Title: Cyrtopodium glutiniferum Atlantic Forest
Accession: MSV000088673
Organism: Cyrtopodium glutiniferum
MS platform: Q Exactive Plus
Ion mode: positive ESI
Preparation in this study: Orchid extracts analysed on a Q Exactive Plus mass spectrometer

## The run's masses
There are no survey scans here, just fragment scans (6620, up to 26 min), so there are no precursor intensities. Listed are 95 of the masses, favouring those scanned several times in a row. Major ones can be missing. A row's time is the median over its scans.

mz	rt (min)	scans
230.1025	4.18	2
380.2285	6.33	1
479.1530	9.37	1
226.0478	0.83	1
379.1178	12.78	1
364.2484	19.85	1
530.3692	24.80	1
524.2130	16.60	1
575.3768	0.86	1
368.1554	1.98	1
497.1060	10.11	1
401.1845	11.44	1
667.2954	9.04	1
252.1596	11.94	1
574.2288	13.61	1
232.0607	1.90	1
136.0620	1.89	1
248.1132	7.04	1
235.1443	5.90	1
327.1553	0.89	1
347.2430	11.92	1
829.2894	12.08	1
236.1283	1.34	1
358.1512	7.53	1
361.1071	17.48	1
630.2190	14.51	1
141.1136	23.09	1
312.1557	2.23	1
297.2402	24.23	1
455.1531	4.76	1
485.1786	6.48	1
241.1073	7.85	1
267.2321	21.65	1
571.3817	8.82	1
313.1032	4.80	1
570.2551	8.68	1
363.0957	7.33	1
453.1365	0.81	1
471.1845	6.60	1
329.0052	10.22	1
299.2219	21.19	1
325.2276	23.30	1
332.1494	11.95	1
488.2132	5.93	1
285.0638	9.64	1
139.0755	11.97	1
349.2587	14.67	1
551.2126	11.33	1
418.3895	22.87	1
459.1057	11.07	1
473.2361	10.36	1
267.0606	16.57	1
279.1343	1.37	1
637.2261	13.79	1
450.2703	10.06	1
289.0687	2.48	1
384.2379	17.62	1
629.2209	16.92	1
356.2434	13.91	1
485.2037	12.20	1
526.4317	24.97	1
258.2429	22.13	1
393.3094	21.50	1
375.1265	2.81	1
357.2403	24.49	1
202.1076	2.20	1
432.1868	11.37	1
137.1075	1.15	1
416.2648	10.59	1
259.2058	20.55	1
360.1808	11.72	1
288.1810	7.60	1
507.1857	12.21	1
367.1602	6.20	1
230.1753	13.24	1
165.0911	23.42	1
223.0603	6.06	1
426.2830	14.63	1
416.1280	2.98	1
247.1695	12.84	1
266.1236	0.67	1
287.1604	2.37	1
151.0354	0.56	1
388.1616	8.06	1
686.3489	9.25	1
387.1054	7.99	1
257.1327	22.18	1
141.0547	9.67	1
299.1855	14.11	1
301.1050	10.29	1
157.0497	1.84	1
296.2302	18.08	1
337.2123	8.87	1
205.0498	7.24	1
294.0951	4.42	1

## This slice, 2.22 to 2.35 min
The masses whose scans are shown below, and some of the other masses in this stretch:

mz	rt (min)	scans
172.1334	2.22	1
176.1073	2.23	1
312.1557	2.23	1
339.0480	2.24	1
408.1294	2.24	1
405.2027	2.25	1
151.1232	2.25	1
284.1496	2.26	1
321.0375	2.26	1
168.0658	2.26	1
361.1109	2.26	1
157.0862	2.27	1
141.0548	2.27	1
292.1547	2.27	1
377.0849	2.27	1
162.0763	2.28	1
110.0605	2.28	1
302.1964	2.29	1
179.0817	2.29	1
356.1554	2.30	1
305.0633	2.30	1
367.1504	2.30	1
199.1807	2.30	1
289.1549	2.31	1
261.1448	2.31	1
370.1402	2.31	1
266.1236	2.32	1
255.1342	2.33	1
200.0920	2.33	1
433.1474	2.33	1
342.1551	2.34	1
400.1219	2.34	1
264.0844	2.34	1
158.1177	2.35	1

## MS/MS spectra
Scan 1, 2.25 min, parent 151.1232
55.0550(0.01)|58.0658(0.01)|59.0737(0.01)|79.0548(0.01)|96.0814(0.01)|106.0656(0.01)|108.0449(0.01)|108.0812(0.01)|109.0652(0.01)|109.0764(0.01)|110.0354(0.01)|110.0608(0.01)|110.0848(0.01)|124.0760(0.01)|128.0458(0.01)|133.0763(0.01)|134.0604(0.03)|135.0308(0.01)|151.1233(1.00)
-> Precursor loses C3H6 to 109.0764, C2H7N to 106.0656. Best ion formula, uncertain: C9H15N2+. This ion alone may not settle the call.

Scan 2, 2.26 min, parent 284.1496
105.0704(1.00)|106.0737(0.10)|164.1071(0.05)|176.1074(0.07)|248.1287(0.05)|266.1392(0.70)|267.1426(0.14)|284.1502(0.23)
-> Precursor loses H2O to 266.1392. Tentatively 3,4,5,6-tetrahydroxy-2-(2-phenylethylamino)hexanal, O=CC(NCCc1ccccc1)C(O)C(O)C(O)CO or a related isomer (C14H21NO5, [M+H]+).
Candidates for C14H21NO5 [M+H]+, with the chance of each:
  0.10 3,4,5,6-tetrahydroxy-2-(2-phenylethylamino)hexanal, O=CC(NCCc1ccccc1)C(O)C(O)C(O)CO
  0.04 OCC1OC(O)C(NCCc2ccccc2)C(O)C1O (in silico)
  0.86 not listed

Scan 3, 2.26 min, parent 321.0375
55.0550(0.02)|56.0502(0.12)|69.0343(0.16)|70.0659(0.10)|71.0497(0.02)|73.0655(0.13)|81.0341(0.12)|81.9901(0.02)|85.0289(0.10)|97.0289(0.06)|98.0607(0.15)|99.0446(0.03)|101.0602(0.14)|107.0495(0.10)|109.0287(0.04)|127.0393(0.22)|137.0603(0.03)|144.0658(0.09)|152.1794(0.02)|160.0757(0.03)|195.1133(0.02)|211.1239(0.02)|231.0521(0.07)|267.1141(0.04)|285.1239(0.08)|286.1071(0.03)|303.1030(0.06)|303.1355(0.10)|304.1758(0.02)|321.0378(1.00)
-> Fragments with one fitting formula: 127.0393 C6H7O3+, 101.0602 C5H9O2+, 98.0607 C5H8NO+, 81.0341 C5H5O+, 73.0655 C4H9O+.

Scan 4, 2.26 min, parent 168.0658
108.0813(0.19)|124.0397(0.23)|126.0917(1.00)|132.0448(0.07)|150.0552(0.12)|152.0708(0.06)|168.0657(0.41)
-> Precursor loses H2O to 150.0552. Likely formula C8H9NO3 ([M+H]+, ion C8H10NO3+). Much of the strong signal is not assigned to this ion.

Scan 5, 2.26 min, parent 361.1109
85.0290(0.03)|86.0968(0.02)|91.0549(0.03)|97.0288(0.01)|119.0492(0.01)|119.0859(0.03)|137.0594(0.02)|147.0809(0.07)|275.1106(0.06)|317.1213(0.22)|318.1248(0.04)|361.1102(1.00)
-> Likely formula C13H22O10 ([M+Na]+, ion C13H22NaO10+).

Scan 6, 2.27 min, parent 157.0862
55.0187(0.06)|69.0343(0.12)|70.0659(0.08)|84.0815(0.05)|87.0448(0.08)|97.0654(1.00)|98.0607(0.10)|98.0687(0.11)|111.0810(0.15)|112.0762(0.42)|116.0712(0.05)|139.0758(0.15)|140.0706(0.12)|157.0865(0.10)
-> Precursor loses H2O to 139.0758, CH2O2 to 111.0810, C2H4O2 to 97.0654. Likely formula C8H12O3 ([M+H]+, ion C8H13O3+).
Candidates for C8H12O3 [M+H]+, with the chance of each:
  0.13 6-(2-oxopropyl)oxan-2-one, CC(=O)CC1CCCC(=O)O1
  0.08 5-butanoyloxolan-2-one, CCCC(=O)C1CCC(=O)O1
  0.04 3-(3-oxobutyl)oxolan-2-one, CC(=O)CCC1CCOC1=O
  0.75 not listed

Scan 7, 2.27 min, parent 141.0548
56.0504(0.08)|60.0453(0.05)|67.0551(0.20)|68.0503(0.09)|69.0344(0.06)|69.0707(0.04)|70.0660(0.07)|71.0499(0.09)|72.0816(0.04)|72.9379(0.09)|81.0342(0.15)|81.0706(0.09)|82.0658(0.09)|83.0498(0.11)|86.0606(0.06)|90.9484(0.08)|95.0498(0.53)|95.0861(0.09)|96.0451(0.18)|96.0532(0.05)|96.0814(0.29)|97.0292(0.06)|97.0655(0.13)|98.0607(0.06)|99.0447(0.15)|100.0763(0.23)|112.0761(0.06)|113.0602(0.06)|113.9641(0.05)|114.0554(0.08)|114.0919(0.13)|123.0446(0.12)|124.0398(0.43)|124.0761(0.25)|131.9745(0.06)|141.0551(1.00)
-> Precursor loses C2H2O to 99.0447, CH2O2 to 95.0498, C2H4O2 to 81.0342, C2H2O3 to 67.0551. Fragments with one fitting formula: 99.0447 C5H7O2+, 97.0655 C6H9O+, 96.0451 C5H6NO+, 95.0498 C6H7O+, 81.0342 C5H5O+.

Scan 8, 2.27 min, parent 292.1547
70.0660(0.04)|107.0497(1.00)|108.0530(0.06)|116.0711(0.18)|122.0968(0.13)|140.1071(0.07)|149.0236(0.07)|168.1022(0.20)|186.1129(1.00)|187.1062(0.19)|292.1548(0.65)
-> Composition C16H22NO4+; not identified further. Class: Carboxylic acids and derivatives.

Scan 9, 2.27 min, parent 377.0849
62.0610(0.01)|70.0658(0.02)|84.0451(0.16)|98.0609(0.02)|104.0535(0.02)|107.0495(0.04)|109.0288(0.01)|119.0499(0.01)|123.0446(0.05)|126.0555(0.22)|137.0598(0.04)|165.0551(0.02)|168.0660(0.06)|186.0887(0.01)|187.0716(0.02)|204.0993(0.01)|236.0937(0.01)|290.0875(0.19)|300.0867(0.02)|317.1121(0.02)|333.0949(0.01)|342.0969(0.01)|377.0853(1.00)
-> Comes out with scan 5, and together they fit one molecule, C13H22O10, as [M+Na]+ there and [M+K]+ here. So this ion is probably C13H22KO10+.

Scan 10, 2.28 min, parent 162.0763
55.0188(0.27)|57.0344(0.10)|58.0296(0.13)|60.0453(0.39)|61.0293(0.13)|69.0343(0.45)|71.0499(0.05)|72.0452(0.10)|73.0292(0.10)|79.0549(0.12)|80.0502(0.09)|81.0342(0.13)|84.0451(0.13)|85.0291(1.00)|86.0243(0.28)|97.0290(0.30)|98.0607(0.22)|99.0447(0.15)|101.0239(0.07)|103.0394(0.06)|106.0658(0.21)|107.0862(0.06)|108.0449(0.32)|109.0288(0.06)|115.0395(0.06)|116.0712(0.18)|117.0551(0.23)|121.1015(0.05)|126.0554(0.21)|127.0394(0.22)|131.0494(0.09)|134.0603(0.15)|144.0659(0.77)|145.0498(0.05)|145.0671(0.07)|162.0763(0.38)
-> Composition C6H12NO4+; not identified further.
Candidates, with the chance of each:
  0.11 2-amino-3,4,5,6-tetrahydroxyhexanal, NC(C=O)C(O)C(O)C(O)CO as [M+H-H2O]+
  0.05 Glucosamine, NC1C(O)OC(CO)C(O)C1O as [M+H-H2O]+
  0.03 3-amino-2,3-dideoxy-scyllo-inosose, NC1CC(=O)C(O)C(O)C1O as [M+H]+
  0.81 not listed

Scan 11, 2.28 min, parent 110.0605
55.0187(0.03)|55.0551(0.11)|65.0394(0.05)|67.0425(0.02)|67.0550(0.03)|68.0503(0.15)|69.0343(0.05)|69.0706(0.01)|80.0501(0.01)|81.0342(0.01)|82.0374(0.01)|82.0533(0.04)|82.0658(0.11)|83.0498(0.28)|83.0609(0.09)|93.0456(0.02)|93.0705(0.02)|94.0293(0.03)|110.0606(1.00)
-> Composition C6H8NO+; not identified further. May be an in-source fragment.

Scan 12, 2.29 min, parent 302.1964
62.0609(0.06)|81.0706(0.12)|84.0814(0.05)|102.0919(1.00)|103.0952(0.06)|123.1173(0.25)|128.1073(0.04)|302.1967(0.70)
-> Tentatively CC1(C)CC(OC(=O)CCC(=O)O)CC(C)(C)N1CCO or a related isomer (C15H27NO5, [M+H]+).
Candidates for C15H27NO5 [M+H]+, with the chance of each:
  0.38 CC1(C)CC(OC(=O)CCC(=O)O)CC(C)(C)N1CCO
  0.05 CC1(C)CC(O)CC(C)(C)N1CCOC(=O)CCC(=O)O
  0.04 CCON1C(C)(C)CC(OC(=O)CCC(=O)O)CC1(C)C
  0.03 CC(O)N1C(C)(C)CC(OC(=O)CCC(=O)O)CC1(C)C
  0.50 not listed

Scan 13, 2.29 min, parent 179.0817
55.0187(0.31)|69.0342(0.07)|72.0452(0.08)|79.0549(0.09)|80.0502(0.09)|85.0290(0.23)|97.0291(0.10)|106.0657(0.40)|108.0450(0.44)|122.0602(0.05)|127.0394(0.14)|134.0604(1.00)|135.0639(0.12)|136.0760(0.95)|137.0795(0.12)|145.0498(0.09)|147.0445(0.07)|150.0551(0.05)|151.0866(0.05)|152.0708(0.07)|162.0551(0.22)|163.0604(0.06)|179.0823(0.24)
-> Composition C9H11N2O2+; not identified further.

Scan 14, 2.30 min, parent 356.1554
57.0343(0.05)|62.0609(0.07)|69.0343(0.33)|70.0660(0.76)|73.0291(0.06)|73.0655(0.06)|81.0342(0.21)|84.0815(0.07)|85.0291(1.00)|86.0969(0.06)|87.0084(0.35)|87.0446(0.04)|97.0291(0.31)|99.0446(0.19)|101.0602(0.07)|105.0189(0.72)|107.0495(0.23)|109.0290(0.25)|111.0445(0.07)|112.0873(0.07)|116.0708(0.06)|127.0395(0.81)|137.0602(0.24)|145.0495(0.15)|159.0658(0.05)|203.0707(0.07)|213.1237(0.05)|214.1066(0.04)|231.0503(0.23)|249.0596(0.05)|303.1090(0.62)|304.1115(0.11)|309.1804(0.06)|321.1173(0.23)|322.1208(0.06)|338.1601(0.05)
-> Comes out with scan 5, and the two masses fit one molecule, C13H22O10, as [M+Na]+ there and [M+NH4]+ here. So this ion is probably C13H26NO10+.

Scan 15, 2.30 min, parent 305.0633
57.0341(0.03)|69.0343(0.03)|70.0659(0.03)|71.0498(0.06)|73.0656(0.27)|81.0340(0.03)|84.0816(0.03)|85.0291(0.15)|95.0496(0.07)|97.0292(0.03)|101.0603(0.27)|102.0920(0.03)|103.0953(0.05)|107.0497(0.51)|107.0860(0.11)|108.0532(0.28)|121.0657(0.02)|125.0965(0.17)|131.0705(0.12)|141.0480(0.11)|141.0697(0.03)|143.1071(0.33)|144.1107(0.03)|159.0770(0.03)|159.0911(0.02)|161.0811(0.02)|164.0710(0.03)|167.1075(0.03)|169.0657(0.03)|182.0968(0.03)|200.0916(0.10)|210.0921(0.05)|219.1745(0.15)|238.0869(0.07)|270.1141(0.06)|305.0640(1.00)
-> Fragments with one fitting formula: 131.0705 C6H11O3+, 107.0860 C8H11+, 107.0497 C7H7O+, 101.0603 C5H9O2+, 85.0291 C4H5O2+.

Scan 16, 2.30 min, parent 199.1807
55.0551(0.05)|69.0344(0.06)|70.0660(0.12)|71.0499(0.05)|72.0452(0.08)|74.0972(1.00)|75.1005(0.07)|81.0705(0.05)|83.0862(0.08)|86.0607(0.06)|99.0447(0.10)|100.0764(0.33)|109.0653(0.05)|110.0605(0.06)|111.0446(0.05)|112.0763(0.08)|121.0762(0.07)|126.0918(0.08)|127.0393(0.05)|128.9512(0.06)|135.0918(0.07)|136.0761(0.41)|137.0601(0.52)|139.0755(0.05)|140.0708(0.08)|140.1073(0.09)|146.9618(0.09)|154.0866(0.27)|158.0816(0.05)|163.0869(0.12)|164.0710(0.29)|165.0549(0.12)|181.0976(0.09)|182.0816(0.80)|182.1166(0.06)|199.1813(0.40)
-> Composition C11H23N2O+; not identified further. A better scan would help confirm this. Much of the strong signal is not assigned to this ion.

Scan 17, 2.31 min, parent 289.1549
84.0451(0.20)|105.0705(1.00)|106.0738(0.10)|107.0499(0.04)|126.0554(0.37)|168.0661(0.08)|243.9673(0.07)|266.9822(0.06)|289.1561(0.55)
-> Composition C16H21N2O3+; not identified further.

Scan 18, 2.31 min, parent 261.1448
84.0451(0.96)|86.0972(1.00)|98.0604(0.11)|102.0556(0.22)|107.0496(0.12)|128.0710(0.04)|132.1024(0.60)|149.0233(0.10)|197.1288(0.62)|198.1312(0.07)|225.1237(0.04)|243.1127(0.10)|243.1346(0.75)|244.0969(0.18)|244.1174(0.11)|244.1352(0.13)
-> Likely formula C11H20N2O5 ([M+H]+, ion C11H21N2O5+). Class: Carboxylic acids and derivatives.
Candidates for C11H20N2O5 [M+H]+, with the chance of each:
  0.25 glutamylisoleucine, CCC(C)C(NC(=O)C(N)CCC(=O)O)C(=O)O
  0.03 Glu-Leu, CC(C)CC(NC(=O)C(N)CCC(=O)O)C(=O)O
  0.03 gamma-Glu-Ile, CCC(C)C(NC(=O)CCC(N)C(=O)O)C(=O)O
  0.69 not listed

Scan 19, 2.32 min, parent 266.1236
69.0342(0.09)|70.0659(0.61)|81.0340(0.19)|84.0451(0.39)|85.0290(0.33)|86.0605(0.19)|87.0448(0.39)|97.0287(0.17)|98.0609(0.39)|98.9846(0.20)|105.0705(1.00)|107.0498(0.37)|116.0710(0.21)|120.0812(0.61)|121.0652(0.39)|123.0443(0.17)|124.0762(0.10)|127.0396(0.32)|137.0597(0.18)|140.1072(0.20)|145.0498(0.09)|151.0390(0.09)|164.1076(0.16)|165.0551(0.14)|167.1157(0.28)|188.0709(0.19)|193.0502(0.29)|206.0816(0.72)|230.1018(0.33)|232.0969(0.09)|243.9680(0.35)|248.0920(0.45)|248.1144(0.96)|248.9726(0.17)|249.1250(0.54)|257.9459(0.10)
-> Precursor loses H2O to 248.1144, C6H12O6 to 86.0605. Best ion formula, uncertain: C10H20NO7+.
Candidates for C10H19NO7 [M+H]+, with the chance of each:
  0.20 1-[(3-carboxypropyl)amino]-1-deoxy-fructofuranose, O=C(O)CCCNCC1(O)OC(CO)C(O)C1O
  0.04 O=C(O)CCCNCC1(O)OCC(O)C(O)C1O
  0.76 not listed

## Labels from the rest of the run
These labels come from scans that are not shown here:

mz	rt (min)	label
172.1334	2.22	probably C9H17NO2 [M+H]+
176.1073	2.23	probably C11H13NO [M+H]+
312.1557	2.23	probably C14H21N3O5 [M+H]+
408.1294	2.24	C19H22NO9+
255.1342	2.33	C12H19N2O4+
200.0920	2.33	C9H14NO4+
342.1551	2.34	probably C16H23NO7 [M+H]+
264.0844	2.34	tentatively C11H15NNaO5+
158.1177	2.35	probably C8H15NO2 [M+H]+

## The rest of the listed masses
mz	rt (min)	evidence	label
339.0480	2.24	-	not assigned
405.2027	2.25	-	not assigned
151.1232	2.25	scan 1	tentatively C9H15N2+
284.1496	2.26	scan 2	tentatively 3,4,5,6-tetrahydroxy-2-(2-phenylethylamino)hexanal or an isomer, C14H21NO5 [M+H]+
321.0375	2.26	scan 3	not assigned
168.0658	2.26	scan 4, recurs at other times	probably C8H9NO3 [M+H]+ (the spectrum may be mixed) (perhaps background, or a peak's tail)
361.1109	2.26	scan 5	probably C13H22O10 [M+Na]+
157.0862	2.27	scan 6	probably C8H12O3 [M+H]+
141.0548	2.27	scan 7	not assigned
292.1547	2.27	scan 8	C16H22NO4+
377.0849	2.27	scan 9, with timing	probably [M+K]+ of the molecule that gives 361.1109 (C13H22O10)
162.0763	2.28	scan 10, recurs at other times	C6H12NO4+ (perhaps background, or a peak's tail)
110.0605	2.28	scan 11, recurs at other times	C6H8NO+ (perhaps background, or a peak's tail)
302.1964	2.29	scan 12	tentatively CC1(C)CC(OC(=O)CCC(=O)O)CC(C)(C)N1CCO or an isomer, C15H27NO5 [M+H]+, usually a lab contaminant
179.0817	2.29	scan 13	C9H11N2O2+
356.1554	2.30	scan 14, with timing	probably [M+NH4]+ of the molecule that gives 361.1109 (C13H22O10)
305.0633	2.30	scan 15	not assigned
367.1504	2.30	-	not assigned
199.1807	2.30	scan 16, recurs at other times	probably C11H23N2O+ (the spectrum may be mixed) (perhaps background, or a peak's tail)
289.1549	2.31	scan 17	C16H21N2O3+
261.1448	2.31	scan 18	probably C11H20N2O5 [M+H]+
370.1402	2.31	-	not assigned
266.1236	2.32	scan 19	tentatively C10H20NO7+
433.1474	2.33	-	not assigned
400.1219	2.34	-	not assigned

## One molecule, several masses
- At 2.26 min, 3 masses probably come from one molecule, C13H22O10: 361.1109 [M+Na]+, 356.1554 [M+NH4]+ and 377.0849 [M+K]+.